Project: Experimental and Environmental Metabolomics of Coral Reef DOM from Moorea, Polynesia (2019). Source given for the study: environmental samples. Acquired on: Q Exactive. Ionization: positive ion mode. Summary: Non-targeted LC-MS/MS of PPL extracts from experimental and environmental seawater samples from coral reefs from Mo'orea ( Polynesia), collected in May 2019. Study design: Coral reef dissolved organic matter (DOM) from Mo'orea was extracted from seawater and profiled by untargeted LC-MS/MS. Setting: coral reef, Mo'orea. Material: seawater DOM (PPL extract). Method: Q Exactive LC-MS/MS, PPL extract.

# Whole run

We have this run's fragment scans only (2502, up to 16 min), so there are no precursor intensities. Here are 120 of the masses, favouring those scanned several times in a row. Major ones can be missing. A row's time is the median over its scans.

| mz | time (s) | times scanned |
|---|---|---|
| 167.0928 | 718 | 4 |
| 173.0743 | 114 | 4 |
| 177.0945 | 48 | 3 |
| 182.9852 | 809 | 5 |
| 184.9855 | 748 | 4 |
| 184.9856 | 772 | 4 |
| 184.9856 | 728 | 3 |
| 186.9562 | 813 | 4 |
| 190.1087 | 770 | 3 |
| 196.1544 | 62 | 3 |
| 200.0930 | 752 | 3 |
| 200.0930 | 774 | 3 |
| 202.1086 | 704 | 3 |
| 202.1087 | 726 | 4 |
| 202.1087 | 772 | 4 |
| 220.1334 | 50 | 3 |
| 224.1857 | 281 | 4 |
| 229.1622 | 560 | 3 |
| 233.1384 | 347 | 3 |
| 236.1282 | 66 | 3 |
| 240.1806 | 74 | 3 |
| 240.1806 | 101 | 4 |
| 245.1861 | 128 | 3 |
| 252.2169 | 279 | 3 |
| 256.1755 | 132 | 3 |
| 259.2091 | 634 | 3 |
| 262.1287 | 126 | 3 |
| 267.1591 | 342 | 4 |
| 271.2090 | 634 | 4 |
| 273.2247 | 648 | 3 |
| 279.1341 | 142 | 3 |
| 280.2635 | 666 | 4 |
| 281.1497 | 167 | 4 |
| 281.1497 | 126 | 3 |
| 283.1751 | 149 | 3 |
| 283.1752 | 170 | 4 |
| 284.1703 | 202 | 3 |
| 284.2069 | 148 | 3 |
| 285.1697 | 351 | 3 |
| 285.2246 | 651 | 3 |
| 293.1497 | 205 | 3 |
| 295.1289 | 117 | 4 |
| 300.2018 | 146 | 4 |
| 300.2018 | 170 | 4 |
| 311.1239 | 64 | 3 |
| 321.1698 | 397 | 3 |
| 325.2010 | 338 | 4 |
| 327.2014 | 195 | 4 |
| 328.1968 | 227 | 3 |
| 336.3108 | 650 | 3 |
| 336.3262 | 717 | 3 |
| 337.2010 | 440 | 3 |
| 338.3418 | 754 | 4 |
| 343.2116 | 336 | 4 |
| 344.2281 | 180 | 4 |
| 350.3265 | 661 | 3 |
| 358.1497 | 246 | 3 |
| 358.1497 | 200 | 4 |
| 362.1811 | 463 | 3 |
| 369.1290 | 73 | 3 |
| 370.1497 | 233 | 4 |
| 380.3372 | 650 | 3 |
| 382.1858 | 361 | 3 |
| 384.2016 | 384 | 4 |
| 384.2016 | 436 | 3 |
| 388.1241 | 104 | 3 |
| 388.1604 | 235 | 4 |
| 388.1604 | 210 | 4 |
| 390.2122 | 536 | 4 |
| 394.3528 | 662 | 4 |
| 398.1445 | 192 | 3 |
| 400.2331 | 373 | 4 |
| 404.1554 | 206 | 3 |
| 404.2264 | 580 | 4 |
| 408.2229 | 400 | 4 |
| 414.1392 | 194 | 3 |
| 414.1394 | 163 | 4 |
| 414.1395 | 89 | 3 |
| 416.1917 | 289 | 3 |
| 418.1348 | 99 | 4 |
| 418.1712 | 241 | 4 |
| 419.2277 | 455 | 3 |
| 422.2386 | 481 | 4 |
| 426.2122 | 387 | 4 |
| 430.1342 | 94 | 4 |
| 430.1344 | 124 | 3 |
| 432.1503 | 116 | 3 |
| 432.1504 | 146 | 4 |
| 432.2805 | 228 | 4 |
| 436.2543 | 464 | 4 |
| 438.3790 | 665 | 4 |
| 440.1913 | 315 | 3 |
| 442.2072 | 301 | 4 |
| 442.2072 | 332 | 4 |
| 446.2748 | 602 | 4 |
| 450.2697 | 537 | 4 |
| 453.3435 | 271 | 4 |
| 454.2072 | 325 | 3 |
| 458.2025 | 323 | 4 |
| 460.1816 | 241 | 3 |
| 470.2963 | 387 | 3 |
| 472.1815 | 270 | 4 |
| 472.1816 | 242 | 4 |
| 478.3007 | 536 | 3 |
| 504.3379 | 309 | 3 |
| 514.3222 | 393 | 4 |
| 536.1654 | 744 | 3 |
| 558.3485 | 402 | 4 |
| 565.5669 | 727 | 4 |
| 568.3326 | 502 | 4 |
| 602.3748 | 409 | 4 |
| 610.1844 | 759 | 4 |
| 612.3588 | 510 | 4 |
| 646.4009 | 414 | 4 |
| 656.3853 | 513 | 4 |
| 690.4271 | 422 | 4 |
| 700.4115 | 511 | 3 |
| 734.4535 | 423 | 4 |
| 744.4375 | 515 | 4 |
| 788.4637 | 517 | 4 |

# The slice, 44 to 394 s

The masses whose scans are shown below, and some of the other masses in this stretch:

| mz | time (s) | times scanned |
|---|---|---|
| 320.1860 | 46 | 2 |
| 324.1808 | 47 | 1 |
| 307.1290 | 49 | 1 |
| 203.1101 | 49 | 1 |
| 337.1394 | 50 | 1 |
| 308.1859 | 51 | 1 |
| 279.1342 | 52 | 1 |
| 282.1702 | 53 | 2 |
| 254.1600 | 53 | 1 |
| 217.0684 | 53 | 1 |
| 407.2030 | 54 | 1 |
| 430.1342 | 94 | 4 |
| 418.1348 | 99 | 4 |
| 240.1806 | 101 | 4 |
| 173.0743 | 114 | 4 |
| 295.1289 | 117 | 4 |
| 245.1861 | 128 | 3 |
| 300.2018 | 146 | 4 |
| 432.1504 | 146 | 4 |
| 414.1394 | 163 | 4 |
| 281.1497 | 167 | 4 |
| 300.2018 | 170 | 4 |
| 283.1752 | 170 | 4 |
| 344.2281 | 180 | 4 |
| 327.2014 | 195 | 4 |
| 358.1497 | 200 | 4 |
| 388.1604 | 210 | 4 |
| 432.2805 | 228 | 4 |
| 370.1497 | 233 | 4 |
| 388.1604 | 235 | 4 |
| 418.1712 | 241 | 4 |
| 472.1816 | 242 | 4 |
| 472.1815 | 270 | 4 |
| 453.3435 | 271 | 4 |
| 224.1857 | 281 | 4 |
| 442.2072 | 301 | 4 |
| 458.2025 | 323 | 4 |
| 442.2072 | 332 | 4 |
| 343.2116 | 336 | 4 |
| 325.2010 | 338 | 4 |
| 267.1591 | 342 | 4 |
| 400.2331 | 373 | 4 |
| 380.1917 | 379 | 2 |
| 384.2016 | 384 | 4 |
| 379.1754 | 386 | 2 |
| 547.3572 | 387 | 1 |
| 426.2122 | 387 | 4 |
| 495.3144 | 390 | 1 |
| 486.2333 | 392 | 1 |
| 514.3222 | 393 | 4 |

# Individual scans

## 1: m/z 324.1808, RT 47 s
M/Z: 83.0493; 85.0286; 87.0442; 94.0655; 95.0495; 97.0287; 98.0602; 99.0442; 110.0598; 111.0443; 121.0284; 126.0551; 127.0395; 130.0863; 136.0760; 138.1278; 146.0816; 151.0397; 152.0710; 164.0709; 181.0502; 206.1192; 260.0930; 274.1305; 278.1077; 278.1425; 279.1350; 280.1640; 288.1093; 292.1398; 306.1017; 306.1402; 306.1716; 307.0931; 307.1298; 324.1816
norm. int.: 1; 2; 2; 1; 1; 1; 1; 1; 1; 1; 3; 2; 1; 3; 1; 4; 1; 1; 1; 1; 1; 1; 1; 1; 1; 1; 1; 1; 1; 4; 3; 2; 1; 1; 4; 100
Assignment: Ion formula probably C17H26NO5+. A better scan would help confirm this.
Possible structures (probability): Tenulin, CC1CC2OC(=O)C3(C)C2C(OC3(C)O)C2(C)C(=O)C=CC12 as [M+NH4]+, p=6%; 17-hydroxylated guignardone A, C=C(CO)C1CCC2(C)OC3=C(CC12)C(=O)C1(O)COC3C1 as [M+NH4]+, p=5%; Alloxydim, C=CCON=C(CCC)C1=C(O)C(C(=O)OC)C(C)(C)CC1=O as [M+H]+, p=4%; not listed, p=85%
Annotated peaks: 83.0493 = C5H7O+; 85.0286 = C4H5O2+; 87.0442 = C4H7O2+; 94.0655 = C6H8N+; 95.0495 = C6H7O+; 97.0287 = C5H5O2+; 98.0602 = C5H8NO+; 99.0442 = C5H7O2+; 110.0598 = C6H8NO+; 111.0443 = C6H7O2+; 121.0284 = C7H5O2+; 126.0551 = C6H8NO2+; 127.0395 = C6H7O3+; 130.0863 = C6H12NO2+; 136.0760 = C8H10NO+; 138.1278 = C9H16N+; 146.0816 = C6H12NO3+; 151.0397 = C8H7O3+; 152.0710 = C8H10NO2+; 164.0709 = C9H10NO2+; 181.0502 = C9H9O4+; 324.1816 = precursor

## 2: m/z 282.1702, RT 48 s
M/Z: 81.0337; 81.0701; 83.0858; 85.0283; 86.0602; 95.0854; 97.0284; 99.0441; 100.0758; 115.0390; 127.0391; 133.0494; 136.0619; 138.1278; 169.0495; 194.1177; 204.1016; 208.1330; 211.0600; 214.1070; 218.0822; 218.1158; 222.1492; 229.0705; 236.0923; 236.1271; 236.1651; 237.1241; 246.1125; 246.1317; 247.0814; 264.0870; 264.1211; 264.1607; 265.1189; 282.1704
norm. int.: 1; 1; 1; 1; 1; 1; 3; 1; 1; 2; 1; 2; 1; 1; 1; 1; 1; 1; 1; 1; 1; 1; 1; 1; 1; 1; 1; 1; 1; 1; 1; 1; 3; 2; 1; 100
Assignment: Ion formula probably C15H24NO4+.
Annotated peaks: 81.0337 = C5H5O+; 81.0701 = C6H9+; 83.0858 = C6H11+; 85.0283 = C4H5O2+; 86.0602 = C4H8NO+; 95.0854 = C7H11+; 97.0284 = C5H5O2+; 99.0441 = C5H7O2+; 100.0758 = C5H10NO+; 115.0390 = C5H7O3+; 127.0391 = C6H7O3+; 133.0494 = C5H9O4+; 138.1278 = C9H16N+; 169.0495 = C8H9O4+; 194.1177 = C11H16NO2+ loss of C4H8O2; 204.1016 = C12H14NO2+; 208.1330 = C12H18NO2+ loss of C3H6O2; 214.1070 = C10H16NO4+ loss of C5H8; 222.1492 = C13H20NO2+ loss of C2H4O2; 236.1651 = C14H22NO2+ loss of CH2O2; 282.1704 = precursor

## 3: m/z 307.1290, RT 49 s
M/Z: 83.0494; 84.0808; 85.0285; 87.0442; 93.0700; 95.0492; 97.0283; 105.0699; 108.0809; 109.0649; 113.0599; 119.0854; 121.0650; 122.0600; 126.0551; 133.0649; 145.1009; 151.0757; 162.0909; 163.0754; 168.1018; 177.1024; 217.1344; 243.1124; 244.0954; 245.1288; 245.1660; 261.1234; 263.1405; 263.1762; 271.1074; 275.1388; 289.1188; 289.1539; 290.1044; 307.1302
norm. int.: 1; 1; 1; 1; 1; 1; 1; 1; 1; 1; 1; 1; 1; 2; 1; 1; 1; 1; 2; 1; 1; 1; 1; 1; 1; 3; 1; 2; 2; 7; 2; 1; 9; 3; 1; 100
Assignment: Ion formula probably C15H19N2O5+.
Annotated peaks: 83.0494 = C5H7O+; 84.0808 = C5H10N+; 85.0285 = C4H5O2+; 87.0442 = C4H7O2+; 93.0700 = C7H9+; 95.0492 = C6H7O+; 97.0283 = C5H5O2+; 105.0699 = C8H9+; 108.0809 = C7H10N+; 109.0649 = C7H9O+; 113.0599 = C6H9O2+; 119.0854 = C9H11+; 121.0650 = C8H9O+; 122.0600 = C7H8NO+; 126.0551 = C6H8NO2+; 133.0649 = C9H9O+; 145.1009 = C11H13+; 151.0757 = C9H11O2+; 162.0909 = C10H12NO+; 163.0754 = C10H11O2+; 168.1018 = C9H14NO2+; 177.1024 = C10H13N2O+; 217.1344 = C13H17N2O+ loss of C2H2O4; 243.1124 = C14H15N2O2+ loss of CH2O2 + H2O; 245.1288 = C14H17N2O2+ loss of CH2O3; 261.1234 = C14H17N2O3+ loss of CH2O2; 271.1074 = C15H15N2O3+ loss of 2 H2O; 289.1188 = C15H17N2O4+ loss of H2O; 307.1302 = precursor

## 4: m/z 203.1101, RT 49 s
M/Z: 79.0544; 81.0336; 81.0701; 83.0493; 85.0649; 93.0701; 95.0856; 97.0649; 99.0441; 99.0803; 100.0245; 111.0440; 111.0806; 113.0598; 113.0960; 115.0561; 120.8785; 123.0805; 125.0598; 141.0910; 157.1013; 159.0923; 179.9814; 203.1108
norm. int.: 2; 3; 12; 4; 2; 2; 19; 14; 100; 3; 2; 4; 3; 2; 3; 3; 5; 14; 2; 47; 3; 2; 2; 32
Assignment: Ion formula probably C10H19O2S+.
Annotated peaks: 81.0701 = C6H9+; 83.0493 = C5H7O+; 95.0856 = C7H11+; 97.0649 = C6H9O+; 99.0441 = C5H7O2+; 123.0805 = C8H11O+; 141.0910 = C8H13O2+ loss of C2H6S; 203.1108 = precursor

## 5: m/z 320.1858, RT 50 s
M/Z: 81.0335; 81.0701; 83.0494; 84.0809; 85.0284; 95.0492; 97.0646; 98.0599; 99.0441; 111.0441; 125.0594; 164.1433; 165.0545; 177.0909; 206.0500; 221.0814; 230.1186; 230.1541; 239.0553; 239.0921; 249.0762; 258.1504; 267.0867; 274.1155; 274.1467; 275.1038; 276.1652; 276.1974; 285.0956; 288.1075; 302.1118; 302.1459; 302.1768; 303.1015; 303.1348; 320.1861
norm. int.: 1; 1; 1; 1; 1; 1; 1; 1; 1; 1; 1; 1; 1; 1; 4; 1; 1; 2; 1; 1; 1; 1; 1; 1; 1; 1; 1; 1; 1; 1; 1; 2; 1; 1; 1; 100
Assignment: Ion formula probably C18H26NO4+. A better scan would help confirm this.

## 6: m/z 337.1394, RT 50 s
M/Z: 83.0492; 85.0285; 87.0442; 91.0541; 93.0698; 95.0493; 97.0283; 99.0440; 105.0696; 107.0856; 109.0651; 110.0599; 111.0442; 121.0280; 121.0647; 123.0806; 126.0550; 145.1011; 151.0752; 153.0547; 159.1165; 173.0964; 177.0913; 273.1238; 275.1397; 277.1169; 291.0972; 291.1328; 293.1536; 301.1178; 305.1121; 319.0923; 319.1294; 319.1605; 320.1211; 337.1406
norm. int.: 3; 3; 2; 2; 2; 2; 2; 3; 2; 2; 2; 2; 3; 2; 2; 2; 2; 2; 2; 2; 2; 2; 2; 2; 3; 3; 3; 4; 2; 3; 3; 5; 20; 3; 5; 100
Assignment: C16H21N2O6+; most likely C16H20N2O6 as [M+H]+. No structure assigned. A better scan would help confirm this.
Annotated peaks: 83.0492 = C5H7O+; 85.0285 = C4H5O2+; 87.0442 = C4H7O2+; 91.0541 = C7H7+; 93.0698 = C7H9+; 95.0493 = C6H7O+; 97.0283 = C5H5O2+; 99.0440 = C5H7O2+; 105.0696 = C8H9+; 107.0856 = C8H11+; 109.0651 = C7H9O+; 110.0599 = C6H8NO+; 111.0442 = C6H7O2+; 121.0280 = C7H5O2+; 121.0647 = C8H9O+; 123.0806 = C8H11O+; 126.0550 = C6H8NO2+; 145.1011 = C11H13+; 151.0752 = C9H11O2+; 153.0547 = C8H9O3+; 159.1165 = C12H15+; 173.0964 = C12H13O+; 177.0913 = C11H13O2+; 273.1238 = C15H17N2O3+ loss of CH2O2 + H2O; 275.1397 = C15H19N2O3+ loss of CH2O3; 291.0972 = C14H15N2O5+ loss of C2H6O; 301.1178 = C16H17N2O4+ loss of 2 H2O; 319.1294 = C16H19N2O5+ loss of H2O; 337.1406 = precursor

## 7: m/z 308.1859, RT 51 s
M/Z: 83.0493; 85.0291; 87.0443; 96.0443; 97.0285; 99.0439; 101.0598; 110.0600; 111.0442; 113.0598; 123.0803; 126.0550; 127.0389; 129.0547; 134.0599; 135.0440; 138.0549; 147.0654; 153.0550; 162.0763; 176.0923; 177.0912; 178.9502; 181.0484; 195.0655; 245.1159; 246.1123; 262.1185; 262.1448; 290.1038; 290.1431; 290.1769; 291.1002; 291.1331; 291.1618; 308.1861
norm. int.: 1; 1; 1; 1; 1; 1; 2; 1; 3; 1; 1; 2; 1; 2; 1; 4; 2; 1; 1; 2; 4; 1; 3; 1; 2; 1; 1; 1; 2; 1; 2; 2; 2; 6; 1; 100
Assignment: Ion formula probably C17H26NO4+.
Annotated peaks: 83.0493 = C5H7O+; 85.0291 = C4H5O2+; 87.0443 = C4H7O2+; 96.0443 = C5H6NO+; 97.0285 = C5H5O2+; 99.0439 = C5H7O2+; 101.0598 = C5H9O2+; 110.0600 = C6H8NO+; 111.0442 = C6H7O2+; 113.0598 = C6H9O2+; 123.0803 = C8H11O+; 126.0550 = C6H8NO2+; 127.0389 = C6H7O3+; 129.0547 = C6H9O3+; 134.0599 = C8H8NO+; 135.0440 = C8H7O2+; 138.0549 = C7H8NO2+; 147.0654 = C6H11O4+; 153.0550 = C8H9O3+; 162.0763 = C6H12NO4+; 176.0923 = C7H14NO4+; 177.0912 = C11H13O2+; 195.0655 = C10H11O4+; 246.1123 = C14H16NO3+; 262.1448 = C15H20NO3+ loss of C2H6O; 308.1861 = precursor

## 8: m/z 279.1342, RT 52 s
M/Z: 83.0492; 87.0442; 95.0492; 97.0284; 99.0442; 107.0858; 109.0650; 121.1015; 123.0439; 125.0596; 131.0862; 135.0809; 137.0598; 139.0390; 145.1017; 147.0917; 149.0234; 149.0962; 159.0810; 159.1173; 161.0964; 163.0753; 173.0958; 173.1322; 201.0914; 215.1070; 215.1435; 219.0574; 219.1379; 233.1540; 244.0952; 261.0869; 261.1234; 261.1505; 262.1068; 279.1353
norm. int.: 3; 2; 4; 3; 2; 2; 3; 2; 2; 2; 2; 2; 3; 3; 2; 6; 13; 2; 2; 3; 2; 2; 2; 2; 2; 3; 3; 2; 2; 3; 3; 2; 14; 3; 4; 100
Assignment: The ion is C14H19N2O4+. A better scan would help confirm this.
Annotated peaks: 83.0492 = C5H7O+; 87.0442 = C4H7O2+; 95.0492 = C6H7O+; 97.0284 = C5H5O2+; 99.0442 = C5H7O2+; 107.0858 = C8H11+; 109.0650 = C7H9O+; 121.1015 = C9H13+; 123.0439 = C7H7O2+; 125.0596 = C7H9O2+; 131.0862 = C10H11+; 135.0809 = C9H11O+; 137.0598 = C8H9O2+; 139.0390 = C7H7O3+; 145.1017 = C11H13+; 147.0917 = C9H11N2+; 149.0234 = C8H5O3+; 149.0962 = C10H13O+; 159.0810 = C11H11O+; 159.1173 = C12H15+; 161.0964 = C11H13O+; 163.0753 = C10H11O2+; 173.0958 = C12H13O+; 173.1322 = C13H17+; 201.0914 = C13H13O2+ loss of CH6N2O2; 261.1234 = C14H17N2O3+ loss of H2O; 262.1068 = C14H16NO4+ loss of NH3; 279.1353 = precursor

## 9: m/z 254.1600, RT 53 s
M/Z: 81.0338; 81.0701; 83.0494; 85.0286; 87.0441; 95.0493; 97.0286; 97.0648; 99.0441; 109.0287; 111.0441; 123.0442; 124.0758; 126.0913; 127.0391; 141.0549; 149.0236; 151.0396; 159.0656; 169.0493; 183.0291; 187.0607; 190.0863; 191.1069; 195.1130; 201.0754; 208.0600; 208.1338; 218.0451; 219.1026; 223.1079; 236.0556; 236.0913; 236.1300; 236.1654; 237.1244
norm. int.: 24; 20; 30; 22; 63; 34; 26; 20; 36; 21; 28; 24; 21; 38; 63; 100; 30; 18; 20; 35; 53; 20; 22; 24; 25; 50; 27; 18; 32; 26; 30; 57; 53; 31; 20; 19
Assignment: The ion is C10H24NO6+. A better scan would help confirm this.

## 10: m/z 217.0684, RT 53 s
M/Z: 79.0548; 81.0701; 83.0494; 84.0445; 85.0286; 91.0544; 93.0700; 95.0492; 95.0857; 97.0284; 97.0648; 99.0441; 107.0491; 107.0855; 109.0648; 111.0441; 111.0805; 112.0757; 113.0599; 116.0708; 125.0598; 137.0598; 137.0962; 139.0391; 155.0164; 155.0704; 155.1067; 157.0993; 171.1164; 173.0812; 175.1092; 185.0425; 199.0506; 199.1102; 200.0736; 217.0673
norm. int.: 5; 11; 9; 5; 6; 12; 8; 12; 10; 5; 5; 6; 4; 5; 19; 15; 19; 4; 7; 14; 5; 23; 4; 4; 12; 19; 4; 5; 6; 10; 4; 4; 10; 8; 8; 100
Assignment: C7H14NaO6+; most likely C7H14O6 as [M+Na]+. No structure assigned. A better scan would help confirm this.
Annotated peaks: 79.0548 = C6H7+; 81.0701 = C6H9+; 83.0494 = C5H7O+; 85.0286 = C4H5O2+; 91.0544 = C7H7+; 95.0492 = C6H7O+; 97.0284 = C5H5O2+; 97.0648 = C6H9O+; 99.0441 = C5H7O2+; 107.0491 = C7H7O+; 109.0648 = C7H9O+; 111.0441 = C6H7O2+; 113.0599 = C6H9O2+; 125.0598 = C7H9O2+; 139.0391 = C7H7O3+; 185.0425 = C6H10NaO5+ loss of CH4O; 217.0673 = precursor

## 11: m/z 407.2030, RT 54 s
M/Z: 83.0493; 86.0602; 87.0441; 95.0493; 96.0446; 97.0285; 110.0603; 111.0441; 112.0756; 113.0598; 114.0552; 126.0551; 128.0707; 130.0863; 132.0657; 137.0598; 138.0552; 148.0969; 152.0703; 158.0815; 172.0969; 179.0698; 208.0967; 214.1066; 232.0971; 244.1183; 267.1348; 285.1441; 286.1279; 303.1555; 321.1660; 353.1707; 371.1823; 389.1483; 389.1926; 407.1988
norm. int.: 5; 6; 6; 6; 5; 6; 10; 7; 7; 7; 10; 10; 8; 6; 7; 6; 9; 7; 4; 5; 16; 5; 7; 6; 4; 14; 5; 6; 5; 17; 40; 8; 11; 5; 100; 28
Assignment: Neutral losses: H2O to 389.1926, 2 H2O to 371.1823. Formula candidates: C17H31N2O9+ 0.68. If right, neutral C17H30N2O9, [M+H]+. Assuming C17H31N2O9+: assigned product ions: 389.1926 C17H29N2O8+, 371.1823 C17H27N2O7+, 353.1707 C17H25N2O6+, 321.1660 C13H25N2O7+, 303.1555 C13H23N2O6+, 286.1279 C13H20NO6+, 285.1441 C13H21N2O5+, 244.1183 C11H18NO5+, 214.1066 C10H16NO4+, 208.0967 C11H14NO3+, 179.0698 C10H11O3+, 172.0969 C8H14NO3+, 158.0815 C7H12NO3+, 152.0703 C8H10NO2+, 148.0969 C6H14NO3+, 138.0552 C7H8NO2+, 137.0598 C8H9O2+, 132.0657 C5H10NO3+, 130.0863 C6H12NO2+, 128.0707 C6H10NO2+, 126.0551 C6H8NO2+, 114.0552 C5H8NO2+, 113.0598 C6H9O2+, 112.0756 C6H10NO+, 111.0441 C6H7O2+, 110.0603 C6H8NO+, 97.0285 C5H5O2+, 96.0446 C5H6NO+, 95.0493 C6H7O+, 87.0441 C4H7O2+, 86.0602 C4H8NO+, 83.0493 C5H7O+.

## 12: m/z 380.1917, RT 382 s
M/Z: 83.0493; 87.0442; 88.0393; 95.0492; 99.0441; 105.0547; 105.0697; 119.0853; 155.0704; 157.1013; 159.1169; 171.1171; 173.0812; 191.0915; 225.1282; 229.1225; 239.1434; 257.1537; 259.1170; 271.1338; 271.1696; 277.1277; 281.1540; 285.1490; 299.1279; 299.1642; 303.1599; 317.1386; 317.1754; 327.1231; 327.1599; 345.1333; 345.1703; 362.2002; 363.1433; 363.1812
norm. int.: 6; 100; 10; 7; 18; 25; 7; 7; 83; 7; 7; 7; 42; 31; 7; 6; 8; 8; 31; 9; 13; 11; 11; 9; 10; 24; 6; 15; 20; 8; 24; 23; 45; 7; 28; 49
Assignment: Tentatively CC(O)CC(=O)OC(C)CC(=O)OC(C)CC(=O)OC(C)CC(=O)O or a related isomer (C16H26O9, [M+NH4]+). Class: Carboxylic acids and derivatives.
Possible structures for C16H26O9 [M+NH4]+ (probability): CC(O)CC(=O)OC(C)CC(=O)OC(C)CC(=O)OC(C)CC(=O)O, p=41%; not listed, p=59%
Annotated peaks: 83.0493 = C5H7O+; 87.0442 = C4H7O2+; 95.0492 = C6H7O+; 99.0441 = C5H7O2+; 105.0547 = C4H9O3+; 105.0697 = C8H9+; 119.0853 = C9H11+; 155.0704 = C8H11O3+; 157.1013 = C12H13+; 159.1169 = C12H15+; 171.1171 = C13H15+; 173.0812 = C8H13O4+; 191.0915 = C8H15O5+; 229.1225 = C15H17O2+; 259.1170 = C12H19O6+; 277.1277 = C12H21O7+

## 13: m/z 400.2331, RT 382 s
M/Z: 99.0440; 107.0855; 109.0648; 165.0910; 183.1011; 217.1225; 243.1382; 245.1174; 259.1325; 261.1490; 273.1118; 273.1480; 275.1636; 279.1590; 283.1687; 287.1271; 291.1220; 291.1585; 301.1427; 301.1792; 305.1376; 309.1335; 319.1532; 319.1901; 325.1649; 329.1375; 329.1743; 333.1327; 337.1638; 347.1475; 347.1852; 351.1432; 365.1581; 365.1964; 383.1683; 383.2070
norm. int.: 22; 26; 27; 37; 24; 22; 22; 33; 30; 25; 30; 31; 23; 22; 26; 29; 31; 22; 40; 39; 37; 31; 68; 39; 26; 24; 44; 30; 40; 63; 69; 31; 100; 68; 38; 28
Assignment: C20H34NO7+; most likely C20H30O7 as [M+NH4]+. No structure assigned.
Annotated peaks: 99.0440 = C5H7O2+; 107.0855 = C8H11+; 109.0648 = C7H9O+; 165.0910 = C10H13O2+; 183.1011 = C10H15O3+; 217.1225 = C14H17O2+; 273.1480 = C17H21O3+; 275.1636 = C17H23O3+; 279.1590 = C16H23O4+; 283.1687 = C19H23O2+; 287.1271 = C17H19O4+; 291.1585 = C17H23O4+; 301.1427 = C18H21O4+; 301.1792 = C19H25O3+; 305.1376 = C17H21O5+; 319.1532 = C18H23O5+; 319.1901 = C19H27O4+; 325.1649 = C17H25O6+ loss of C3H9NO; 329.1743 = C20H25O4+; 337.1638 = C18H25O6+; 347.1852 = C20H27O5+ loss of 2 H2O + NH3; 365.1964 = C20H29O6+ loss of H2O + NH3; 383.2070 = C20H31O7+ loss of NH3

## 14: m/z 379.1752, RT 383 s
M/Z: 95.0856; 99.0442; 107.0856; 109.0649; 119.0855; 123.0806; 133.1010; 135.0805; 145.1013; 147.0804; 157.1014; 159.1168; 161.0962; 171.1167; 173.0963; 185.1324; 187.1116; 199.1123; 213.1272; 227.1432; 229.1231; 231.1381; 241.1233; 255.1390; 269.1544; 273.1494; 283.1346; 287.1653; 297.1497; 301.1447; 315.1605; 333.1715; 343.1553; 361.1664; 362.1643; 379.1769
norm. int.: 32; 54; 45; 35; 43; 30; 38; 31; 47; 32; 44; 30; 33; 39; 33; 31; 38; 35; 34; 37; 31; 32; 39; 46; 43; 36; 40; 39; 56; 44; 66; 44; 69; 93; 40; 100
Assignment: C20H27O7+; most likely C20H26O7 as [M+H]+. No structure assigned.
Annotated peaks: 95.0856 = C7H11+; 99.0442 = C5H7O2+; 107.0856 = C8H11+; 109.0649 = C7H9O+; 119.0855 = C9H11+; 123.0806 = C8H11O+; 133.1010 = C10H13+; 135.0805 = C9H11O+; 145.1013 = C11H13+; 147.0804 = C10H11O+; 157.1014 = C12H13+; 159.1168 = C12H15+; 161.0962 = C11H13O+; 171.1167 = C13H15+; 173.0963 = C12H13O+; 185.1324 = C14H17+; 187.1116 = C13H15O+; 199.1123 = C14H15O+; 213.1272 = C15H17O+; 227.1432 = C16H19O+; 229.1231 = C15H17O2+; 231.1381 = C15H19O2+; 241.1233 = C16H17O2+; 255.1390 = C17H19O2+; 269.1544 = C18H21O2+; 273.1494 = C17H21O3+; 287.1653 = C18H23O3+ loss of C2H4O4; 379.1769 = precursor

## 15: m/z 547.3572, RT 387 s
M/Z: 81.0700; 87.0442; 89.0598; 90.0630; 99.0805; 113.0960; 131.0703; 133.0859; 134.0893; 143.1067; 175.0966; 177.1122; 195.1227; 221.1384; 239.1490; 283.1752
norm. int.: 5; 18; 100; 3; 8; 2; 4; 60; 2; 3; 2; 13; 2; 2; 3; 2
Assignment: Ion formula probably C27H51N2O9+. Another ion of the same compound would help confirm this.
Annotated peaks: 81.0700 = C6H9+; 87.0442 = C4H7O2+; 89.0598 = C4H9O2+; 99.0805 = C6H11O+; 131.0703 = C6H11O3+; 133.0859 = C6H13O3+; 177.1122 = C8H17O4+

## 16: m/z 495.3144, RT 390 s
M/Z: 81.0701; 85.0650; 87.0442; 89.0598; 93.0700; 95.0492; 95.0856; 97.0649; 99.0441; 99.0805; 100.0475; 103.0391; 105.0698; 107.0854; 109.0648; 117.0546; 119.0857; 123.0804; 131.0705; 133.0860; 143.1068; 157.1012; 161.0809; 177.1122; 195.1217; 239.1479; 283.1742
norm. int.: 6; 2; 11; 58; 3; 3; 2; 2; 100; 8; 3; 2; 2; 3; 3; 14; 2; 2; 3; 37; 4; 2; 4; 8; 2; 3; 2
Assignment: By mass alone: 133.0860 C6H13O3+, 117.0546 C5H9O3+, 99.0805 C6H11O+, 99.0441 C5H7O2+, 89.0598 C4H9O2+, 87.0442 C4H7O2+, 81.0701 C6H9+. Possible markers: 133.0860 (polyethylene glycol unit), 89.0598 (polyethylene glycol unit).

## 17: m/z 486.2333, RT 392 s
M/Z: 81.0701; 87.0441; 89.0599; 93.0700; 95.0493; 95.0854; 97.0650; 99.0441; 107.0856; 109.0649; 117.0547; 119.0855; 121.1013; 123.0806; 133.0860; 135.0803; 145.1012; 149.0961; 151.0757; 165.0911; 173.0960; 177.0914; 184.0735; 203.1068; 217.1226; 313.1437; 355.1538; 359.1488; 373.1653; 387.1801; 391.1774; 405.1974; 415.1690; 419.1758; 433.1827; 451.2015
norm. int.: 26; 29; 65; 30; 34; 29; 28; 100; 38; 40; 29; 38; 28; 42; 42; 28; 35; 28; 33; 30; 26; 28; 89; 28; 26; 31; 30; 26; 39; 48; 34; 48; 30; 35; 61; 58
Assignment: By mass alone: 165.0911 C10H13O2+, 151.0757 C9H11O2+, 149.0961 C10H13O+, 145.1012 C11H13+, 135.0803 C9H11O+, 133.0860 C6H13O3+, 123.0806 C8H11O+, 121.1013 C9H13+, 119.0855 C9H11+, 117.0547 C5H9O3+, 109.0649 C7H9O+, 107.0856 C8H11+, 99.0441 C5H7O2+, 97.0650 C6H9O+, 95.0854 C7H11+, 95.0493 C6H7O+, 93.0700 C7H9+, 89.0599 C4H9O2+, 87.0441 C4H7O2+, 81.0701 C6H9+. Possible markers: 133.0860 (polyethylene glycol unit), 89.0599 (polyethylene glycol unit).

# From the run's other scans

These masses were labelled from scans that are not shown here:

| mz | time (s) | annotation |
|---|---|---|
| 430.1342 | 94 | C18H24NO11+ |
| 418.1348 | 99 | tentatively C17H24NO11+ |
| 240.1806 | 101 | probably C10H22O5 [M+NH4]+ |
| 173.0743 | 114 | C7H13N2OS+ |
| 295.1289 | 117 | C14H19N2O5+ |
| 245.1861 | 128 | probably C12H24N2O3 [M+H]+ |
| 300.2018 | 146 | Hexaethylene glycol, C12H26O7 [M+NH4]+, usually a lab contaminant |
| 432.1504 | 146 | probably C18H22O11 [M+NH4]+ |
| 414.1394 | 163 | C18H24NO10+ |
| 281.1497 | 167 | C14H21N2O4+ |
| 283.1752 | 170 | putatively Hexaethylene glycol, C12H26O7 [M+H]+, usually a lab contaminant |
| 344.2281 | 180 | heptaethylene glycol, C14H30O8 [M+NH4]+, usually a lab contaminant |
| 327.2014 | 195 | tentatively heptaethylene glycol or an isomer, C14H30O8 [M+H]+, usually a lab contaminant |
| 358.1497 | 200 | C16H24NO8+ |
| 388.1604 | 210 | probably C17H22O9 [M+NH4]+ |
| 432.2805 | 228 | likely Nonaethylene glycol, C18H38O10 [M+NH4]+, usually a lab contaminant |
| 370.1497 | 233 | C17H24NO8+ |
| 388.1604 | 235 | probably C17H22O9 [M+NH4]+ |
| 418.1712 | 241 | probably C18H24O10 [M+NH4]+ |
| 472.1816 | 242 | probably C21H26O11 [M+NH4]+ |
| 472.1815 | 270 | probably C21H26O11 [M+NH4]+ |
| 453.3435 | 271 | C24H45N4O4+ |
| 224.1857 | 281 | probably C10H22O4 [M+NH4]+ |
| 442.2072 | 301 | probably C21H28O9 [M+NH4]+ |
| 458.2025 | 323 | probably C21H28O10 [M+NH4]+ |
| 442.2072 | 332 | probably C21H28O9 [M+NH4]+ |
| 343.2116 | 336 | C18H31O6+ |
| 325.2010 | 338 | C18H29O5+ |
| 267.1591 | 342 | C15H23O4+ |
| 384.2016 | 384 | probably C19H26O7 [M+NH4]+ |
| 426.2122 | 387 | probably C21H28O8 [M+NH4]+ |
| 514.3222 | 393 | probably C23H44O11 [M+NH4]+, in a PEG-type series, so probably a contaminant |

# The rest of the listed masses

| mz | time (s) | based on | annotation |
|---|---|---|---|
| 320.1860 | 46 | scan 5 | tentatively C18H26NO4+ |
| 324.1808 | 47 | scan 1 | tentatively C17H26NO5+ |
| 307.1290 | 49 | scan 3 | tentatively C15H19N2O5+ |
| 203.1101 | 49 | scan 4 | tentatively C10H19O2S+ |
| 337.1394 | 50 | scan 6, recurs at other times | probably C16H20N2O6 [M+H]+ (perhaps background, or a peak's tail) |
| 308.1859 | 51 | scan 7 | tentatively C17H26NO4+ |
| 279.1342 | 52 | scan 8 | probably C14H19N2O4+ |
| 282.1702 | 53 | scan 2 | tentatively C15H24NO4+ |
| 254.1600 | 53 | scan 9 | probably C10H24NO6+ |
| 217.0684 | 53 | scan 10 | probably C7H14O6 [M+Na]+ |
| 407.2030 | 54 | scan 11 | not assigned |
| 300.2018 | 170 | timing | probably [M+NH4]+ of the molecule that gives 283.1752 (putatively Hexaethylene glycol), usually a lab contaminant |
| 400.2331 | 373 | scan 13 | probably C20H30O7 [M+NH4]+ |
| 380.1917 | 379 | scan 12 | tentatively CC(O)CC(=O)OC(C)CC(=O)OC(C)CC(=O)OC(C)CC(=O)O or an isomer, C16H26O9 [M+NH4]+ |
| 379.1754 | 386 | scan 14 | probably C20H26O7 [M+H]+ |
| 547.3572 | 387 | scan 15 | tentatively C27H51N2O9+ |
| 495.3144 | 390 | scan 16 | not assigned |
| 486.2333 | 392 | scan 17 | not assigned |

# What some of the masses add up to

- At 170 s, 2 masses probably come from one molecule, putatively Hexaethylene glycol (C12H26O7), usually a lab contaminant: 283.1752 [M+H]+ and 300.2018 [M+NH4]+.